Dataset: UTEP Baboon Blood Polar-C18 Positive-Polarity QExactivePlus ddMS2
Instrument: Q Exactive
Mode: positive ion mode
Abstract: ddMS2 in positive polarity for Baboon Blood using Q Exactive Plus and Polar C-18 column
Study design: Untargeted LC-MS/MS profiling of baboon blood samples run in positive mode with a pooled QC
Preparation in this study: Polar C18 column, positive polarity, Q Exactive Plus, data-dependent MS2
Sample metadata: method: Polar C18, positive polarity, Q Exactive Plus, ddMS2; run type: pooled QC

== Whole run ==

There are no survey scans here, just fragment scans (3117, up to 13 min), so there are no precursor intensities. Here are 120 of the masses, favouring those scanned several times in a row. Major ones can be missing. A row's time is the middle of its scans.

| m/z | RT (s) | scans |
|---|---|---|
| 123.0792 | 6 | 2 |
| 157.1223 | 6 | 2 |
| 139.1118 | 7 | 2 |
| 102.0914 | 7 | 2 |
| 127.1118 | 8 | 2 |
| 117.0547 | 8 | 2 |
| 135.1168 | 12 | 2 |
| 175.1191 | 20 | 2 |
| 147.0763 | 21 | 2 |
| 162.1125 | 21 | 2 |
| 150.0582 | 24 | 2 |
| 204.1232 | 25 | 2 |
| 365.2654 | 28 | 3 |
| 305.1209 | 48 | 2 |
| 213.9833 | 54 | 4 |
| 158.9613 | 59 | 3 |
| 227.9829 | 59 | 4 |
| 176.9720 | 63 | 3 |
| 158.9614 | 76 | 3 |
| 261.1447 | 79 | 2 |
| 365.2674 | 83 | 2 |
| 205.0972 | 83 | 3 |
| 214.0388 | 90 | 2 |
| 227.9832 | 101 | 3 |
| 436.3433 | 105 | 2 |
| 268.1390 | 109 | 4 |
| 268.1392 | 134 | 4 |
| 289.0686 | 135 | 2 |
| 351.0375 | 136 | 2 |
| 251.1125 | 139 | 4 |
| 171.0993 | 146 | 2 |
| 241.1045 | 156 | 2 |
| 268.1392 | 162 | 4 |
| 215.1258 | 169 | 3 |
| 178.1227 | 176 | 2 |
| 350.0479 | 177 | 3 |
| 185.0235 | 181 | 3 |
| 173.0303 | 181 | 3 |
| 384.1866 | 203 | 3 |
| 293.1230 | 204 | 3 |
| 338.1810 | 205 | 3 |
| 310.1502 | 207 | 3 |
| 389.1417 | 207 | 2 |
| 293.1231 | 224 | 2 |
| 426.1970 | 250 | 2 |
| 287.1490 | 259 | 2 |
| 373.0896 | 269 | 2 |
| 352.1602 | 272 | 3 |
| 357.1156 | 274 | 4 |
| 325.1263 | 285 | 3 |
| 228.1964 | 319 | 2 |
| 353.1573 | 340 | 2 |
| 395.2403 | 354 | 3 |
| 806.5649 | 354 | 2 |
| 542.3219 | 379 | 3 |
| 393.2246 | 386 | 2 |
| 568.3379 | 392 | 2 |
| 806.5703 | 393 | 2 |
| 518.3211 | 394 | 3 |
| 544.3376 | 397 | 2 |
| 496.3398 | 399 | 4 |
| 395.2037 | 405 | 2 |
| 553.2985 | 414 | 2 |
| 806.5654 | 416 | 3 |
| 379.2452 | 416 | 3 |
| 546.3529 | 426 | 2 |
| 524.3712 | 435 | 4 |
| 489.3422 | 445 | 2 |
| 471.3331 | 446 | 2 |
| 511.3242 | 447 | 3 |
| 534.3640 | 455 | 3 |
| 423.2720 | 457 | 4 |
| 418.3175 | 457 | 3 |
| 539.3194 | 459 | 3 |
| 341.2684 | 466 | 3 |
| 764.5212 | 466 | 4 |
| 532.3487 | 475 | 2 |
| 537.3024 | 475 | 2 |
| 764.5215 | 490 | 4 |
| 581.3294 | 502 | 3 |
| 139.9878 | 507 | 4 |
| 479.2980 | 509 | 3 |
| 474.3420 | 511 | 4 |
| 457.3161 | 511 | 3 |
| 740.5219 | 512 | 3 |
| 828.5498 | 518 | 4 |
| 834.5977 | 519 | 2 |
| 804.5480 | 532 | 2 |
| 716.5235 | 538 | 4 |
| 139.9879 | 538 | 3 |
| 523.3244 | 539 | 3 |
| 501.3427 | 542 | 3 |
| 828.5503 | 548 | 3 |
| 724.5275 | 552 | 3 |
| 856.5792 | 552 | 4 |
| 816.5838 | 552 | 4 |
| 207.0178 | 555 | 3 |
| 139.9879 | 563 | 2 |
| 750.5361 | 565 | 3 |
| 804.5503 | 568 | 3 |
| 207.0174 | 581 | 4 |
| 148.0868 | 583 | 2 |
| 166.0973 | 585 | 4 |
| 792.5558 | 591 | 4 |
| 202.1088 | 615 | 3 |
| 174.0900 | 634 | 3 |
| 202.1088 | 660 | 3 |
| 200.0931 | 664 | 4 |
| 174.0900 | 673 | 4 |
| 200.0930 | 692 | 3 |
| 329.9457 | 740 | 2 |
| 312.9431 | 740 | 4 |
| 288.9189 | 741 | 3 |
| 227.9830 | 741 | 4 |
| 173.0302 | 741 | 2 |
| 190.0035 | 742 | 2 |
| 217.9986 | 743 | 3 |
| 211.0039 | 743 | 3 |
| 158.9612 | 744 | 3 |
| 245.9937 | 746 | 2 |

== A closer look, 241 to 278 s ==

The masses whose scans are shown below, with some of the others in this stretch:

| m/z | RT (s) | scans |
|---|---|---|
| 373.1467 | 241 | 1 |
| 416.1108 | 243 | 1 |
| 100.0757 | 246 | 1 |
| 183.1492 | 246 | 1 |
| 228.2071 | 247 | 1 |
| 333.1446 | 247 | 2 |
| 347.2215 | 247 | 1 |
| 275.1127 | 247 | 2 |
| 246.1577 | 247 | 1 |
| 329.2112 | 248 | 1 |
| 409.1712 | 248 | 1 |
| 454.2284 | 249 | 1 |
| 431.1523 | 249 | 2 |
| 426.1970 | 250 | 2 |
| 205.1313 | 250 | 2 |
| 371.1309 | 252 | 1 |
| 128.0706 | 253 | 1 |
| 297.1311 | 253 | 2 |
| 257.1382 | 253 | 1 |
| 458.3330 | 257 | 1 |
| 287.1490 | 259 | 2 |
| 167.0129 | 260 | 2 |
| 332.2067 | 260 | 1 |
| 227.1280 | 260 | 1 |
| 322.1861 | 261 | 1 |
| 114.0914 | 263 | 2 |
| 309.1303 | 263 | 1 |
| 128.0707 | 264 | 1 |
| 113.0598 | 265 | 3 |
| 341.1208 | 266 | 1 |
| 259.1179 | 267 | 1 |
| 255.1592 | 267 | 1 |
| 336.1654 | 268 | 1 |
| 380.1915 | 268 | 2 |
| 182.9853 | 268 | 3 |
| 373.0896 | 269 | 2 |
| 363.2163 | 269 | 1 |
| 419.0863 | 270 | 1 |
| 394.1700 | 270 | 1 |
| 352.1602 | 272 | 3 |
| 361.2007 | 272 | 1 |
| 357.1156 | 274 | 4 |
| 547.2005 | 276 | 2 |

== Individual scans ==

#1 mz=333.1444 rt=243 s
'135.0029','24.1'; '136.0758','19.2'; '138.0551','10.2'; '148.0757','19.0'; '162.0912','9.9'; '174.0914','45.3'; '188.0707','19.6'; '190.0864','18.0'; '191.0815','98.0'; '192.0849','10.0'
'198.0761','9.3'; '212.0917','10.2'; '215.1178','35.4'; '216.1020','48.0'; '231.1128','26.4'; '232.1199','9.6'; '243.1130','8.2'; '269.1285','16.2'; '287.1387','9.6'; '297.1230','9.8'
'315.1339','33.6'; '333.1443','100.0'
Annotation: C17H21N2O5+; most likely C17H20N2O5 as [M+H]+. No structure assigned. (p = 0.87).
Fragment ions: 135.0029 C2H3N2O5+ | 136.0758 C8H10NO+ | 138.0551 C7H8NO2+ | 148.0757 C9H10NO+ | 162.0912 C10H12NO+ | 174.0914 C11H12NO+ | 188.0707 C11H10NO2+ | 190.0864 C11H12NO2+ | 191.0815 C10H11N2O2+ | 198.0761 C9H12NO4+ | 212.0917 C10H14NO4+ | 215.1178 C13H15N2O+ | 216.1020 C13H14NO2+ | 231.1128 C13H15N2O2+ | 243.1130 C14H15N2O2+ (loss of C3H6O3) | 269.1285 C16H17N2O2+ (loss of CH2O2 + H2O) | 287.1387 C16H19N2O3+ (loss of CH2O2) | 297.1230 C17H17N2O3+ (loss of 2 H2O) | 315.1339 C17H19N2O4+ (loss of H2O) | 333.1443 C17H21N2O5+ (precursor)

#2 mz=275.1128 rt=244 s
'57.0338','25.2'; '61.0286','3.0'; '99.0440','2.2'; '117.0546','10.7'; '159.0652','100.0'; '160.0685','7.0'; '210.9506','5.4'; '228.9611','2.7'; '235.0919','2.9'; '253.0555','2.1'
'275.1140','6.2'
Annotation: The ion is C12H19O7+. This ion alone may not settle the call. (p = 0.91).
Fragment ions: 57.0338 C3H5O+ | 117.0546 C5H9O3+ | 159.0652 C7H11O4+ | 275.1140 C12H19O7+ (precursor)

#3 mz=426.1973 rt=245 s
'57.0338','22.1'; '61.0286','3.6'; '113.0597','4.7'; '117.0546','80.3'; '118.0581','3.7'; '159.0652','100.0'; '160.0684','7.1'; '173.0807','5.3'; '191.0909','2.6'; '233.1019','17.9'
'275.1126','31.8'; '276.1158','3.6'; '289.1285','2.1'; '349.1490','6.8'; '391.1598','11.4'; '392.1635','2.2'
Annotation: C17H32NO11+; most likely C17H28O11 as [M+NH4]+. No structure assigned. (p = 0.98).
Fragment ions: 57.0338 C3H5O+ | 113.0597 C6H9O2+ | 117.0546 C5H9O3+ | 159.0652 C7H11O4+ | 173.0807 C8H13O4+ | 233.1019 C10H17O6+ | 275.1126 C12H19O7+ | 349.1490 C15H25O9+ (loss of C2H7NO2) | 391.1598 C17H27O10+ (loss of H2O + NH3)

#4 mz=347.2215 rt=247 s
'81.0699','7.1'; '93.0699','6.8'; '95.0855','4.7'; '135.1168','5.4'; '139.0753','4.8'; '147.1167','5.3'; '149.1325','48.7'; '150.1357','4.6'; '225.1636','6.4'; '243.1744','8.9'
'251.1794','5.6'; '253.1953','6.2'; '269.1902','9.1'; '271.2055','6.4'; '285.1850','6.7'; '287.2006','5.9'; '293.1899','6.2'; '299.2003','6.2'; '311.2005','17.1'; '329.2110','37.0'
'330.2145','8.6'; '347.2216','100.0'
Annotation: The ion is C21H31O4+. (p = 1.00).
Fragment ions: 81.0699 C6H9+ | 93.0699 C7H9+ | 95.0855 C7H11+ | 135.1168 C10H15+ | 139.0753 C8H11O2+ | 147.1167 C11H15+ | 149.1325 C11H17+ | 225.1636 C17H21+ | 243.1744 C17H23O+ | 251.1794 C19H23+ | 253.1953 C19H25+ (loss of C2H6O4) | 269.1902 C19H25O+ (loss of C2H6O3) | 271.2055 C19H27O+ (loss of C2H4O3) | 285.1850 C19H25O2+ (loss of C2H6O2) | 287.2006 C19H27O2+ (loss of C2H4O2) | 293.1899 C21H25O+ (loss of 3 H2O) | 299.2003 C20H27O2+ (loss of CH4O2) | 311.2005 C21H27O2+ (loss of 2 H2O) | 329.2110 C21H29O3+ (loss of H2O) | 347.2216 C21H31O4+ (precursor)

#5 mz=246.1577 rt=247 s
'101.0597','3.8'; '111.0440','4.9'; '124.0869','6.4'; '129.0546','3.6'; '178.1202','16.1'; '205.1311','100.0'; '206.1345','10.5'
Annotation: The ion is C12H21N3NaO+. This ion alone may not settle the call. (p = 0.91).
Fragment ions: 124.0869 C6H10N3+ | 178.1202 C9H17NNaO+ (loss of C3H4N2) | 205.1311 C10H18N2NaO+ (loss of C2H3N)

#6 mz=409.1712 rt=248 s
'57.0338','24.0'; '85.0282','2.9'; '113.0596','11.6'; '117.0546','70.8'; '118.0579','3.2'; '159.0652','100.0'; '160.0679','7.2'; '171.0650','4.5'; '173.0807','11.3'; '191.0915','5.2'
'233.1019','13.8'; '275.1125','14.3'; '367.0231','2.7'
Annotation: Elutes with scan 3, and together they fit one molecule, C17H28O11, as [M+NH4]+ there and [M+H]+ here. So this ion is probably C17H29O11+.
Possible structures for C17H28O11 [M+H]+ (probability): CC(=O)OCC(COCC(CO)OC(C)=O)OCC(COC(C)=O)OC(C)=O (0.11) | CC(=O)OCC(COCC(CO)OCC(COC(C)=O)OC(C)=O)OC(C)=O (0.07) | CC(=O)OCC(COCC(O)COCC(COC(C)=O)OC(C)=O)OC(C)=O (in silico) (0.04) | other (0.78)
Fragment ions: 57.0338 C3H5O+ | 113.0596 C6H9O2+ | 117.0546 C5H9O3+ | 159.0652 C7H11O4+ | 171.0650 C8H11O4+ | 173.0807 C8H13O4+ | 191.0915 C8H15O5+ | 233.1019 C10H17O6+ | 275.1125 C12H19O7+

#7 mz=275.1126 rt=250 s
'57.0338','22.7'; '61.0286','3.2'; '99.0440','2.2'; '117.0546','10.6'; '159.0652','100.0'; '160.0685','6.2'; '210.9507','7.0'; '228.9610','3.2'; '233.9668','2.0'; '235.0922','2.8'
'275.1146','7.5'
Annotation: The ion is C12H19O7+. This ion alone may not settle the call. (p = 0.95).
Fragment ions: 57.0338 C3H5O+ | 117.0546 C5H9O3+ | 159.0652 C7H11O4+ | 275.1146 C12H19O7+ (precursor)

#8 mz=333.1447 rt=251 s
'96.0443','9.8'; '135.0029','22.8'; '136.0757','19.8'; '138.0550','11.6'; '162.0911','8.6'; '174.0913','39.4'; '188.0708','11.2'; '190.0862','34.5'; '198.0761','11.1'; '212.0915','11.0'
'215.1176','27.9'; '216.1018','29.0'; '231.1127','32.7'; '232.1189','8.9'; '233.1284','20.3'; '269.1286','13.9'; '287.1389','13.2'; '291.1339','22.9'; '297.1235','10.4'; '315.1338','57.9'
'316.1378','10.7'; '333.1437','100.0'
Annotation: Tentative composition C17H21N2O5+. (p = 0.88).
Fragment ions: 96.0443 C5H6NO+ | 135.0029 C2H3N2O5+ | 136.0757 C8H10NO+ | 138.0550 C7H8NO2+ | 162.0911 C10H12NO+ | 174.0913 C11H12NO+ | 188.0708 C11H10NO2+ | 190.0862 C11H12NO2+ | 198.0761 C9H12NO4+ | 212.0915 C10H14NO4+ | 215.1176 C13H15N2O+ | 216.1018 C13H14NO2+ | 231.1127 C13H15N2O2+ | 233.1284 C13H17N2O2+ | 269.1286 C16H17N2O2+ (loss of CH2O2 + H2O) | 287.1389 C16H19N2O3+ (loss of CH2O2) | 291.1339 C15H19N2O4+ (loss of C2H2O) | 297.1235 C17H17N2O3+ (loss of 2 H2O) | 315.1338 C17H19N2O4+ (loss of H2O) | 333.1437 C17H21N2O5+ (precursor)

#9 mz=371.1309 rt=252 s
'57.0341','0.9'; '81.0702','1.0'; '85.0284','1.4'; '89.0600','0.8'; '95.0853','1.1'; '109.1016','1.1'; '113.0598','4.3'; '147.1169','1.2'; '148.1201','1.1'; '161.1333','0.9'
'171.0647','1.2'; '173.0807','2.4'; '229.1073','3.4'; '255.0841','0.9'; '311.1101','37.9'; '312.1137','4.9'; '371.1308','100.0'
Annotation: C15H24NaO9+; most likely C15H24O9 as [M+Na]+. No structure assigned. (p = 0.97).
Fragment ions: 113.0598 C6H9O2+ | 173.0807 C8H13O4+ | 229.1073 C11H17O5+ | 311.1101 C13H20NaO7+ (loss of C2H4O2) | 371.1308 C15H24NaO9+ (precursor)

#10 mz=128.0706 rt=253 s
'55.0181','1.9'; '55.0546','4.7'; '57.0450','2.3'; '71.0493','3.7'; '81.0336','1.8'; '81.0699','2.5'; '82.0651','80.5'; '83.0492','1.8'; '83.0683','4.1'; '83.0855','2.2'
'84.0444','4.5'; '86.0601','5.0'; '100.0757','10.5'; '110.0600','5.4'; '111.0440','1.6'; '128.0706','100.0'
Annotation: The ion is C6H10NO2+. (p = 1.00). Class: Carboxylic acids and derivatives.
Fragment ions: 55.0546 C4H7+ (loss of C2H3NO2) | 71.0493 C4H7O+ (loss of C2H3NO) | 82.0651 C5H8N+ (loss of CH2O2) | 84.0444 C4H6NO+ (loss of C2H4O) | 86.0601 C4H8NO+ (loss of C2H2O) | 100.0757 C5H10NO+ (loss of CO) | 110.0600 C6H8NO+ (loss of H2O) | 128.0706 C6H10NO2+ (precursor)

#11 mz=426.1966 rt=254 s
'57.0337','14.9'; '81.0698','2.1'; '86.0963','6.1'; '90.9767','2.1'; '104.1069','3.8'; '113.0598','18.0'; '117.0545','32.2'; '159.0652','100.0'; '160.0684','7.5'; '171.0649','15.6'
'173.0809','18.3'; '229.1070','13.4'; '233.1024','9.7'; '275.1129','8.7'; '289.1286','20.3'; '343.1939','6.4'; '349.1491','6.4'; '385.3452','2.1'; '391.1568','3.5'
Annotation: C17H32NO11+; most likely C17H28O11 as [M+NH4]+. No structure assigned. (p = 0.96).
Fragment ions: 57.0337 C3H5O+ | 113.0598 C6H9O2+ | 117.0545 C5H9O3+ | 159.0652 C7H11O4+ | 171.0649 C8H11O4+ | 173.0809 C8H13O4+ | 229.1070 C11H17O5+ | 233.1024 C10H17O6+ | 275.1129 C12H19O7+ | 289.1286 C13H21O7+ | 349.1491 C15H25O9+ (loss of C2H7NO2)

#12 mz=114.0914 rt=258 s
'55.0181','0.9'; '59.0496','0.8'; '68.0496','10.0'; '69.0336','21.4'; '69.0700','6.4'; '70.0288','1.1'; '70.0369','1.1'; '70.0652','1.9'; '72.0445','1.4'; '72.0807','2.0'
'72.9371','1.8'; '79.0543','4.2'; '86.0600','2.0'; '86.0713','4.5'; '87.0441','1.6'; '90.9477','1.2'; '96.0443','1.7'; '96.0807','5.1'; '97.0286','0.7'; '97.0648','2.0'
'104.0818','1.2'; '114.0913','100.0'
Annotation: The ion is C6H12NO+. (p = 1.00).
Fragment ions: 55.0181 C3H3O+ (loss of C3H9N) | 68.0496 C4H6N+ (loss of C2H6O) | 69.0336 C4H5O+ (loss of C2H7N) | 69.0700 C5H9+ (loss of CH3NO) | 70.0288 C3H4NO+ (loss of C3H8) | 70.0652 C4H8N+ (loss of C2H4O) | 72.0445 C3H6NO+ (loss of C3H6) | 72.0807 C4H10N+ (loss of C2H2O) | 79.0543 C6H7+ (loss of H2O + NH3) | 86.0600 C4H8NO+ (loss of C2H4) | 96.0807 C6H10N+ (loss of H2O) | 97.0648 C6H9O+ (loss of NH3) | 114.0913 C6H12NO+ (precursor)

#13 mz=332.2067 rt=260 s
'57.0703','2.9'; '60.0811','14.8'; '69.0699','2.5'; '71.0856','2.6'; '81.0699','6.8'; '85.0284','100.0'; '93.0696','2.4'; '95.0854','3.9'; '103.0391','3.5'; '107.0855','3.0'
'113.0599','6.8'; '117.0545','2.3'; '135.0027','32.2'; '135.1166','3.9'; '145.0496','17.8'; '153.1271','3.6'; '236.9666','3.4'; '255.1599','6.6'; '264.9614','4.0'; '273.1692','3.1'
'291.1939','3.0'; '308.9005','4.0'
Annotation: Fragments are those of a acylcarnitine. Mass fits CAR 9:1;O2, C16H29NO6, as [M+H]+.
Fragment ions: 60.0811 C3H10N+ | 81.0699 C6H9+ | 85.0284 C4H5O2+ | 113.0599 C6H9O2+ | 145.0496 C6H9O4+ | 255.1599 C14H23O4+ (loss of C2H7NO2)

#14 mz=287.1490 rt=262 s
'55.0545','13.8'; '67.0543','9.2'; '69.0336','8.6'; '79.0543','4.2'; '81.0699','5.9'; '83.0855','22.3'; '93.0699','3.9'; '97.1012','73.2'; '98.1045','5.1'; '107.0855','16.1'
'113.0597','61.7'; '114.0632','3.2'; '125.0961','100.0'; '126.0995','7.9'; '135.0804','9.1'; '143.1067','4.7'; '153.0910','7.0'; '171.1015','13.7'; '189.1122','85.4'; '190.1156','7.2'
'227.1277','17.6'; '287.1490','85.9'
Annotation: C14H23O6+; most likely C14H22O6 as [M+H]+. No structure assigned. (p = 0.82).
Fragment ions: 55.0545 C4H7+ | 67.0543 C5H7+ | 69.0336 C4H5O+ | 79.0543 C6H7+ | 81.0699 C6H9+ | 83.0855 C6H11+ | 97.1012 C7H13+ | 107.0855 C8H11+ | 113.0597 C6H9O2+ | 125.0961 C8H13O+ | 135.0804 C9H11O+ | 143.1067 C8H15O2+ | 153.0910 C9H13O2+ | 171.1015 C9H15O3+ | 189.1122 C9H17O4+ (loss of C5H6O2) | 227.1277 C12H19O4+ (loss of C2H4O2) | 287.1490 C14H23O6+ (precursor)

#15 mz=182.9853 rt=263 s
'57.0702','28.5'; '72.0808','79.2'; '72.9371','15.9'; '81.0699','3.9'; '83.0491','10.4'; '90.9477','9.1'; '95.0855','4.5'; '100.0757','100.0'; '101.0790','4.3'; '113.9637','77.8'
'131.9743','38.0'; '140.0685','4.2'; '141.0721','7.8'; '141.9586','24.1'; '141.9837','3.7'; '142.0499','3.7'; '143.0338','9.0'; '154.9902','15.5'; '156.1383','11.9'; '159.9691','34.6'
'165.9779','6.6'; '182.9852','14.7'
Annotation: Reads as iron adduct ion (FeC5H7N2O2+). (p = 0.82)

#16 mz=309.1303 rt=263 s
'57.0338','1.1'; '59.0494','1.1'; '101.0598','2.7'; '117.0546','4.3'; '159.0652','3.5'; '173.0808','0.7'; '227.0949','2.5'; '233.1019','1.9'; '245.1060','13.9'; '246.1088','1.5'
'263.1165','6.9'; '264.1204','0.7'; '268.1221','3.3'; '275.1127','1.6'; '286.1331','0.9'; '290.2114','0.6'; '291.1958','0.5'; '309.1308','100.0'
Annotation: The ion is C14H22NaO6+. This ion alone may not settle the call.

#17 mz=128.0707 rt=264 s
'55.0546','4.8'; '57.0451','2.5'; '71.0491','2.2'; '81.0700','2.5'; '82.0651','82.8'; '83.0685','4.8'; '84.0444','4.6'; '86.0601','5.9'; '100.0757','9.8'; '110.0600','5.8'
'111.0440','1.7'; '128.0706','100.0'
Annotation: The ion is C6H10NO2+. (p = 1.00). Class: Carboxylic acids and derivatives.
Fragment ions: 55.0546 C4H7+ (loss of C2H3NO2) | 82.0651 C5H8N+ (loss of CH2O2) | 84.0444 C4H6NO+ (loss of C2H4O) | 86.0601 C4H8NO+ (loss of C2H2O) | 100.0757 C5H10NO+ (loss of CO) | 110.0600 C6H8NO+ (loss of H2O) | 128.0706 C6H10NO2+ (precursor)

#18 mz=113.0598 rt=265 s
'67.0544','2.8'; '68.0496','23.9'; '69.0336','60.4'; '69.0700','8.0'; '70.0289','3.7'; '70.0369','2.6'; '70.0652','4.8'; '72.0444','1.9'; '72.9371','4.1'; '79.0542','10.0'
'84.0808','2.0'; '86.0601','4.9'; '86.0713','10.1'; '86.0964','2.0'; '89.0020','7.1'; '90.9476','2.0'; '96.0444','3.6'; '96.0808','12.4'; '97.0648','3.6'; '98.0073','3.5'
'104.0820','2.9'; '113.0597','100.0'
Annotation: The ion is C6H9O2+. (p = 0.99).
Possible structures for C6H10O3 [M+H-H2O]+ (probability): (Hydroxyethyl)methacrylate, C=C(C)C(=O)OCCO (0.27) | 2-hydroxyethyl but-2-enoate, CC=CC(=O)OCCO (0.04) | other (0.69)
Fragment ions: 67.0544 C5H7+ (loss of CH2O2) | 69.0336 C4H5O+ (loss of C2H4O) | 69.0700 C5H9+ (loss of CO2) | 113.0597 C6H9O2+ (precursor)

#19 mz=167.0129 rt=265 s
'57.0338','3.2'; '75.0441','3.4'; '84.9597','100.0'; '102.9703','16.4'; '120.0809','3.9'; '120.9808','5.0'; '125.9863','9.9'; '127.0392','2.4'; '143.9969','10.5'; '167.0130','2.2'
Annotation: Reads as inorganic or metal-containing ion. (p = 0.80)

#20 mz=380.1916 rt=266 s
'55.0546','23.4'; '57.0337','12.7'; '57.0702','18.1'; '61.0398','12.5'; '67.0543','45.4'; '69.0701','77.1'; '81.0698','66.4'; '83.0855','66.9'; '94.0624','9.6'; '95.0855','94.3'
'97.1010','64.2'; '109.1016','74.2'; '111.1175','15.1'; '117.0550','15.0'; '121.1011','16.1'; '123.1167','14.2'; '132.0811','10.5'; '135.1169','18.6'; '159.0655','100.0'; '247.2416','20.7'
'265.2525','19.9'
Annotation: Tentative composition C16H30NO9+. (p = 0.69).
Fragment ions: 55.0546 C4H7+ | 57.0337 C3H5O+ | 57.0702 C4H9+ | 67.0543 C5H7+ | 69.0701 C5H9+ | 81.0698 C6H9+ | 83.0855 C6H11+ | 95.0855 C7H11+ | 97.1010 C7H13+ | 109.1016 C8H13+ | 111.1175 C8H15+ | 117.0550 C5H9O3+ | 121.1011 C9H13+ | 123.1167 C9H15+ | 135.1169 C10H15+ | 159.0655 C7H11O4+

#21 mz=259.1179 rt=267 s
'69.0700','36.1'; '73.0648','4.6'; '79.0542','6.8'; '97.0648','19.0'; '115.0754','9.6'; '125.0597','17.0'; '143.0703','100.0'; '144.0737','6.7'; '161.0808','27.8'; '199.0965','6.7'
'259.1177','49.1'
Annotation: C12H19O6+; most likely C12H18O6 as [M+H]+. No structure assigned. (p = 0.82).
Fragment ions: 69.0700 C5H9+ | 73.0648 C4H9O+ | 79.0542 C6H7+ | 97.0648 C6H9O+ | 115.0754 C6H11O2+ | 125.0597 C7H9O2+ | 143.0703 C7H11O3+ | 161.0808 C7H13O4+ (loss of C5H6O2) | 199.0965 C10H15O4+ (loss of C2H4O2) | 259.1177 C12H19O6+ (precursor)

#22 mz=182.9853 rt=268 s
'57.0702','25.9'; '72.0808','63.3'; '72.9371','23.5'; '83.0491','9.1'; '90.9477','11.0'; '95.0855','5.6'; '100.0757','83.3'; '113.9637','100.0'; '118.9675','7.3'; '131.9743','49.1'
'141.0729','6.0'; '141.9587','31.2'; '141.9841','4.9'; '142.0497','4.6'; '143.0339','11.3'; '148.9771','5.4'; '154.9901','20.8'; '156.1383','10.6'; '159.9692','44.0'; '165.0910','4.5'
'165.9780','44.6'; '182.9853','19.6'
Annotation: Reads as iron adduct ion (FeC5H7N2O2+). (p = 0.82)

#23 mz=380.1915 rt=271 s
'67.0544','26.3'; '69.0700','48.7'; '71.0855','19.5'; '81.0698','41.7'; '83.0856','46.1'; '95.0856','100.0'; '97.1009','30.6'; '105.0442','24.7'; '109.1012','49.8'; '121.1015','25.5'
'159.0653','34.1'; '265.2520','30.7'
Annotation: Tentative composition C16H30NO9+. (p = 0.69).
Fragment ions: 67.0544 C5H7+ | 69.0700 C5H9+ | 71.0855 C5H11+ | 81.0698 C6H9+ | 83.0856 C6H11+ | 95.0856 C7H11+ | 97.1009 C7H13+ | 109.1012 C8H13+ | 121.1015 C9H13+ | 159.0653 C7H11O4+

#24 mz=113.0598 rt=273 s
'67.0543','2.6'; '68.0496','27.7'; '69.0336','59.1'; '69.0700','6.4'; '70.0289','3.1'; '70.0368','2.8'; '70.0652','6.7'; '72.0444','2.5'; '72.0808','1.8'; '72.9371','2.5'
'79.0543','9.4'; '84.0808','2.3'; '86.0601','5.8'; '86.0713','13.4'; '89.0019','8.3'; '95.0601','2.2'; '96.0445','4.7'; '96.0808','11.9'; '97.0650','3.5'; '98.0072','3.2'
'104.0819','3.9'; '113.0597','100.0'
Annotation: Neutral losses: CO2 to 69.0700. Small ions: 97.0650 C6H9O+, 79.0543 C6H7+, 70.0289 C3H4NO+, 69.0700 C5H9+, 69.0336 C4H5O+, 68.0496 C4H6N+.

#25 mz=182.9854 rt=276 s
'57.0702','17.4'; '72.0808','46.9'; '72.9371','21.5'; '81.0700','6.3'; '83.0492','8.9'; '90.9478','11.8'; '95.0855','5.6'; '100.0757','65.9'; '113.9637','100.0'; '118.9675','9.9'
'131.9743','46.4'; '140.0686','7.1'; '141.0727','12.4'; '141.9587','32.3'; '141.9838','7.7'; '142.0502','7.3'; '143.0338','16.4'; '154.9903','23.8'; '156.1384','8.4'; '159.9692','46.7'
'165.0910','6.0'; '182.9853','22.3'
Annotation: Reads as iron adduct ion (FeC5H7N2O2+). (p = 0.82)

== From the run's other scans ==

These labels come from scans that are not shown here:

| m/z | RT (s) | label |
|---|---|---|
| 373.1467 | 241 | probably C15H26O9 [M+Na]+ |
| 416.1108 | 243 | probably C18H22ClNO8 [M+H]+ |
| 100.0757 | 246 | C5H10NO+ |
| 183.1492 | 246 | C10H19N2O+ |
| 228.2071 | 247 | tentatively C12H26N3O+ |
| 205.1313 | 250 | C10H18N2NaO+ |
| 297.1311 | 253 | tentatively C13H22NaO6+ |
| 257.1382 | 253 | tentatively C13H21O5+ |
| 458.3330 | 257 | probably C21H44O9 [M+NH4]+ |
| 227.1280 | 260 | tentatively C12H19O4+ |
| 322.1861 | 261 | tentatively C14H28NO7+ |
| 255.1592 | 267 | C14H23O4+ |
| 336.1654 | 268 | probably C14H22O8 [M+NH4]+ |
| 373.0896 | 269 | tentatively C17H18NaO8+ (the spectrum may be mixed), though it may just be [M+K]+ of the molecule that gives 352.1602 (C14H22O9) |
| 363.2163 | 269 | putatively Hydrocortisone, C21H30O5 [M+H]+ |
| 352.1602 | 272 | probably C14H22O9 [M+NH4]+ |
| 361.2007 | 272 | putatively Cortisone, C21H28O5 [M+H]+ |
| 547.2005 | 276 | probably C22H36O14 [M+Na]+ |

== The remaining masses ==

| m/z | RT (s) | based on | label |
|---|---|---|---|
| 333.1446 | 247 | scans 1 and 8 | probably C17H20N2O5 [M+H]+ |
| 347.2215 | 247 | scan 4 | C21H31O4+ |
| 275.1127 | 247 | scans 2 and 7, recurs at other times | probably C12H19O7+ (perhaps background, or a peak's tail) |
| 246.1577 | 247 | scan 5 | probably C12H21N3NaO+ |
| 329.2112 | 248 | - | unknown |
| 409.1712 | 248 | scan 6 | probably C17H28O11 [M+H]+ |
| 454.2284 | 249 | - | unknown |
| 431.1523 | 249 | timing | probably [M+Na]+ of the molecule that gives 409.1712 (C17H28O11) |
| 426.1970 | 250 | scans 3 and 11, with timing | probably [M+NH4]+ of the molecule that gives 409.1712 (C17H28O11) |
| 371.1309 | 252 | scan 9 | probably C15H24O9 [M+Na]+ |
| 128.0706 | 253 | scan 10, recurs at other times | C6H10NO2+ (perhaps background, or a peak's tail) |
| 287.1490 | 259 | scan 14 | probably C14H22O6 [M+H]+ |
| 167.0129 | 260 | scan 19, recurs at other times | probably an inorganic or metal-containing ion (perhaps background, or a peak's tail) |
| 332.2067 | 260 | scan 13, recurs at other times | CAR 9:1;O2, C16H29NO6 [M+H]+ (perhaps background, or a peak's tail) |
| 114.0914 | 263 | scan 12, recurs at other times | C6H12NO+ (perhaps background, or a peak's tail) |
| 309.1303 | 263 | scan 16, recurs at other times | probably C14H22NaO6+ (perhaps background, or a peak's tail) |
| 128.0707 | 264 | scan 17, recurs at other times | C6H10NO2+ (perhaps background, or a peak's tail) |
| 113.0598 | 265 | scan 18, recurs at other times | C6H9O2+ (perhaps background, or a peak's tail) |
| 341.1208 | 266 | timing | probably [M+Na]+ of the molecule that gives 336.1654 (C14H22O8) |
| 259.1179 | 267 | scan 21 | probably C12H18O6 [M+H]+ |
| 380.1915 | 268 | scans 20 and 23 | tentatively C16H30NO9+ |
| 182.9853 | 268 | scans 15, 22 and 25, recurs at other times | probably an iron adduct ion (perhaps background, or a peak's tail) |
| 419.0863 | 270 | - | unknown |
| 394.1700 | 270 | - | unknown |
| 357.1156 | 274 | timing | probably [M+Na]+ of the molecule that gives 352.1602 (C14H22O9) |

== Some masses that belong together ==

- At 248 s, 3 masses probably come from one molecule, C17H28O11: 409.1712 [M+H]+, 431.1523 [M+Na]+ and 426.1970 [M+NH4]+.
- At 268 s, 2 masses probably come from one molecule, C14H22O8: 336.1654 [M+NH4]+ and 341.1208 [M+Na]+.
- At 272 s, 2 masses probably come from one molecule, C14H22O9: 352.1602 [M+NH4]+ and 357.1156 [M+Na]+.